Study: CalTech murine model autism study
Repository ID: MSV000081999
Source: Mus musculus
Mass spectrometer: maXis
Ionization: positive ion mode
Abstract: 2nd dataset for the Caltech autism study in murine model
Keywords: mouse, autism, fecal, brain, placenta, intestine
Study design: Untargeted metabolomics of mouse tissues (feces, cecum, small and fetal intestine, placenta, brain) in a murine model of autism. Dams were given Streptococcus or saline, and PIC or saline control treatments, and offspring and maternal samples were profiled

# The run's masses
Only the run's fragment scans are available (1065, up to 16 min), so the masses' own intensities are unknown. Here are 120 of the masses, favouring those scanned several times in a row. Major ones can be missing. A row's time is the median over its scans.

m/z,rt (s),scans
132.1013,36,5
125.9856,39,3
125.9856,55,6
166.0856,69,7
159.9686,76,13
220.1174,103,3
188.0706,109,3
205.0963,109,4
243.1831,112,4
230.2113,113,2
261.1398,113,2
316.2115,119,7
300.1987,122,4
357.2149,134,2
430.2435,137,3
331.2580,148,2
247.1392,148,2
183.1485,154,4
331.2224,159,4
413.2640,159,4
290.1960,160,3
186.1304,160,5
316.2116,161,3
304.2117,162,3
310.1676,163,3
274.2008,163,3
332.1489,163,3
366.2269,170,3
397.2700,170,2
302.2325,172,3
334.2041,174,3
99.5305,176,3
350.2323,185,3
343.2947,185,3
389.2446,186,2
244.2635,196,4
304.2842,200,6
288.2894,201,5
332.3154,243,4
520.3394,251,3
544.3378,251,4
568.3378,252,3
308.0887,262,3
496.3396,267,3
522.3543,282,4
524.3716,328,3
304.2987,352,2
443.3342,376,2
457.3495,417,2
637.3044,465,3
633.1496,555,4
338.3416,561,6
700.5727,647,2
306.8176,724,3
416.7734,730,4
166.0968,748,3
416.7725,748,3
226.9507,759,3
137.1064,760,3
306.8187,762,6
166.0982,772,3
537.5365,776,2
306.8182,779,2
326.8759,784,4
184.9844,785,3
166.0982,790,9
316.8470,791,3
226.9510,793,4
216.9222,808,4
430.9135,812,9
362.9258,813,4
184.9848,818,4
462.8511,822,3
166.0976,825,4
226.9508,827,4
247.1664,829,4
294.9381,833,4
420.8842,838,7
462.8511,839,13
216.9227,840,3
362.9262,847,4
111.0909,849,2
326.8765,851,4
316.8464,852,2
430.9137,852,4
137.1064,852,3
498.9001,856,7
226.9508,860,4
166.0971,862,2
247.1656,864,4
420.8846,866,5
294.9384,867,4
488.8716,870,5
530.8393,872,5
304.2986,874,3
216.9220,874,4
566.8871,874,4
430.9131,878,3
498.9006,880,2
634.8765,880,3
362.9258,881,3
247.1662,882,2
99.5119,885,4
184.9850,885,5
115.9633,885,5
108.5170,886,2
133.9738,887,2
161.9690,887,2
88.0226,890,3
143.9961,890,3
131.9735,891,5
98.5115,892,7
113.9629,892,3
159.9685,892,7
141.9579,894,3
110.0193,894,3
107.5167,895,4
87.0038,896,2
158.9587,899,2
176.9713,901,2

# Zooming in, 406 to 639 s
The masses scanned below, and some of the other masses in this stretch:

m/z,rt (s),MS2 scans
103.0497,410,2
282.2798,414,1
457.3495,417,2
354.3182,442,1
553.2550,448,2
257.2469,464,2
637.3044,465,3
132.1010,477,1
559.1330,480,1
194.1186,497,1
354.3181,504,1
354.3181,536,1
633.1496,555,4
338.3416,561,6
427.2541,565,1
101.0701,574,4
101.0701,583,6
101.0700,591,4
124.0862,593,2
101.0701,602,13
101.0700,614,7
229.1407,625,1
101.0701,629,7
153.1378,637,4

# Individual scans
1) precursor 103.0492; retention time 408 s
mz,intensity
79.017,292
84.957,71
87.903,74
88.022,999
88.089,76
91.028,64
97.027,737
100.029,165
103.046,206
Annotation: Best ion formula, uncertain: C3H7N2O2+. A better scan would help confirm this. Much of the strong signal is not assigned to this ion.

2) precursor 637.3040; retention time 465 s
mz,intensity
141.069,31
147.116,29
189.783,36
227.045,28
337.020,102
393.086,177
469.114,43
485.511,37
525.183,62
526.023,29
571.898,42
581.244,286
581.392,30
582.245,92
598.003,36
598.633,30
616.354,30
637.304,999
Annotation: Best ion formula, uncertain: C23H46N6NaO13+.

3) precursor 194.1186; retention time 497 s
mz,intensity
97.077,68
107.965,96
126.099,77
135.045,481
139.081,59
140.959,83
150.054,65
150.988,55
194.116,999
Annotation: C11H16NO2+; most likely C11H15NO2 as [M+H]+. No structure assigned. A better scan would help confirm this.
Peaks: 135.045 C8H7O2+ loss of C3H9N | 150.054 C8H8NO2+ loss of C3H8 | 194.116 precursor

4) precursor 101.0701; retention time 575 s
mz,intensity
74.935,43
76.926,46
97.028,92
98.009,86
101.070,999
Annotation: Best ion formula, uncertain: C4H9N2O+. A better scan would help confirm this.

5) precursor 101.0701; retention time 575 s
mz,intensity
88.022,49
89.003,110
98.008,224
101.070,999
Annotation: Best ion formula, uncertain: C4H9N2O+. A better scan would help confirm this.

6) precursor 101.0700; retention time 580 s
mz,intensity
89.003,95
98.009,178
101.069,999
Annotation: Best ion formula, uncertain: C4H9N2O+. A better scan would help confirm this.

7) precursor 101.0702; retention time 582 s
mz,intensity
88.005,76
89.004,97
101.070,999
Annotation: Best ion formula, uncertain: C4H9N2O+. A better scan would help confirm this.

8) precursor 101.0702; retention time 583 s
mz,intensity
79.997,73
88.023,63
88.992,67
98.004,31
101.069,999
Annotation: The ion is C4H9N2O+. A better scan would help confirm this.

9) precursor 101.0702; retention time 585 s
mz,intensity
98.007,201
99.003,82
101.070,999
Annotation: The ion is C4H9N2O+. A better scan would help confirm this.

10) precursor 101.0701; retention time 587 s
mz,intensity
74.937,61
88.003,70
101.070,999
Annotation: Best ion formula, uncertain: C4H9N2O+. A better scan would help confirm this.

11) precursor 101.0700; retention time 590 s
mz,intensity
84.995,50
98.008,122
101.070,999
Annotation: The ion is C4H9N2O+. A better scan would help confirm this.

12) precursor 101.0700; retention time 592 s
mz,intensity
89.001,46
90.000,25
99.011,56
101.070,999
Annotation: Best ion formula, uncertain: C4H9N2O+.

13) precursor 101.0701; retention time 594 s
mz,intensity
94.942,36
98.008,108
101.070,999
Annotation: Best ion formula, uncertain: C4H9N2O+.

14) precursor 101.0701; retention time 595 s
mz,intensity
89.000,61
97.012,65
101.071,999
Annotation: Best ion formula, uncertain: C4H9N2O+.

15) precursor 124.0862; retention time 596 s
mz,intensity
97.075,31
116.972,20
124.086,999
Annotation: Best ion formula, uncertain: C6H10N3+. A better scan would help confirm this.
Structure candidates for C6H9N3 [M+H]+, most likely first: 2-amino-4,6-dimethylpyrimidine, Cc1cc(C)nc(N)n1 21% | 4,4-dimethyl-1,2,5-triazepine, CC1(C)C=NN=CC=N1 4% | 3a,4,7,7a-tetrahydro-3H-pyrazolo[3,4-c]pyridine, C1=NCC2N=NCC2C1 3% | other 72%
Peaks: 97.075 C5H9N2+ loss of HCN | 124.086 precursor

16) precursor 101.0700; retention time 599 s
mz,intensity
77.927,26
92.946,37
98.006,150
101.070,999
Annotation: Best ion formula, uncertain: C4H9N2O+. A better scan would help confirm this.

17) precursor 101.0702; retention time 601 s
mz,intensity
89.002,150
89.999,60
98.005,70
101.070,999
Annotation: Best ion formula, uncertain: C4H9N2O+. A better scan would help confirm this.

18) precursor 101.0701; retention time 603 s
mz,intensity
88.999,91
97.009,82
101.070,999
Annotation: Best ion formula, uncertain: C4H9N2O+.

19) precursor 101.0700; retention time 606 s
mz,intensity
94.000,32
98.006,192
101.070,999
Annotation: Best ion formula, uncertain: C4H9N2O+. A better scan would help confirm this.

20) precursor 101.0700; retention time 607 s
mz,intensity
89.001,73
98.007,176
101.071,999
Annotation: Best ion formula, uncertain: C4H9N2O+. A better scan would help confirm this.

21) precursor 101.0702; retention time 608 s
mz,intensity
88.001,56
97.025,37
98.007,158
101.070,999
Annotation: Best ion formula, uncertain: C4H9N2O+. A better scan would help confirm this.

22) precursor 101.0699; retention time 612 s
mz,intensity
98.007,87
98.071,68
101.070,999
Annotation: Best ion formula, uncertain: C4H9N2O+. A better scan would help confirm this.

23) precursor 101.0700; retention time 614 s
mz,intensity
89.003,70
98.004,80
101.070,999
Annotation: Best ion formula, uncertain: C4H9N2O+. A better scan would help confirm this.

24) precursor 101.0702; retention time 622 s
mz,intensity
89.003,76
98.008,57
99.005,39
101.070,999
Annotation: Best ion formula, uncertain: C4H9N2O+. A better scan would help confirm this.

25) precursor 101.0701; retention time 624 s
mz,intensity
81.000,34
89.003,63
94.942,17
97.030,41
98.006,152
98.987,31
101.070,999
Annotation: Best ion formula, uncertain: C4H9N2O+. A better scan would help confirm this.

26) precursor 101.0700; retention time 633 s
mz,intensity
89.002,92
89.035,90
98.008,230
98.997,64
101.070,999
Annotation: Best ion formula, uncertain: C4H9N2O+. A better scan would help confirm this.

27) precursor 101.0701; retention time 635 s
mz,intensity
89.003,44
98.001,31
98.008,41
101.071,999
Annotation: Best ion formula, uncertain: C4H9N2O+. A better scan would help confirm this.

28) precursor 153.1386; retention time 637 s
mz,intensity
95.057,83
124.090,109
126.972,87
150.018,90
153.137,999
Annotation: Best ion formula, uncertain: C9H17N2+.

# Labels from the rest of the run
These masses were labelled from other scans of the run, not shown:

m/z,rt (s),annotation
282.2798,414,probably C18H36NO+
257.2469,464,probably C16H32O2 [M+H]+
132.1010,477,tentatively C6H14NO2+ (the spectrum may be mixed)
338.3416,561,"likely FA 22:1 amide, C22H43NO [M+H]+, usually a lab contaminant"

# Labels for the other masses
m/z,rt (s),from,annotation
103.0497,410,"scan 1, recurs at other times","tentatively C3H7N2O2+ (the spectrum may be mixed) (perhaps background, or a peak's tail)"
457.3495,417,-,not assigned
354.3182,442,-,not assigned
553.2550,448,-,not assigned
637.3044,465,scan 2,tentatively C23H46N6NaO13+
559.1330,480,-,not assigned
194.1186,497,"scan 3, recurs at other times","probably C11H15NO2 [M+H]+ (perhaps background, or a peak's tail)"
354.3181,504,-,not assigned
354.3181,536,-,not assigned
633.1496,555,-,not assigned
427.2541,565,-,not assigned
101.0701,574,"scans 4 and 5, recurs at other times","tentatively C4H9N2O+ (perhaps background, or a peak's tail)"
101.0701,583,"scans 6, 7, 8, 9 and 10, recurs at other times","tentatively C4H9N2O+ (perhaps background, or a peak's tail)"
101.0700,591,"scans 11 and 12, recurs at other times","probably C4H9N2O+ (perhaps background, or a peak's tail)"
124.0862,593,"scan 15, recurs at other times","tentatively C6H10N3+ (perhaps background, or a peak's tail)"
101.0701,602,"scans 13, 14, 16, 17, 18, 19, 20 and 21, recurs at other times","tentatively C4H9N2O+ (perhaps background, or a peak's tail)"
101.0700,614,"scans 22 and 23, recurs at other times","tentatively C4H9N2O+ (perhaps background, or a peak's tail)"
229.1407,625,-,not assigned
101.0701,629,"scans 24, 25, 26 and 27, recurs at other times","tentatively C4H9N2O+ (perhaps background, or a peak's tail)"
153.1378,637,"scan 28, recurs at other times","tentatively C9H17N2+ (perhaps background, or a peak's tail)"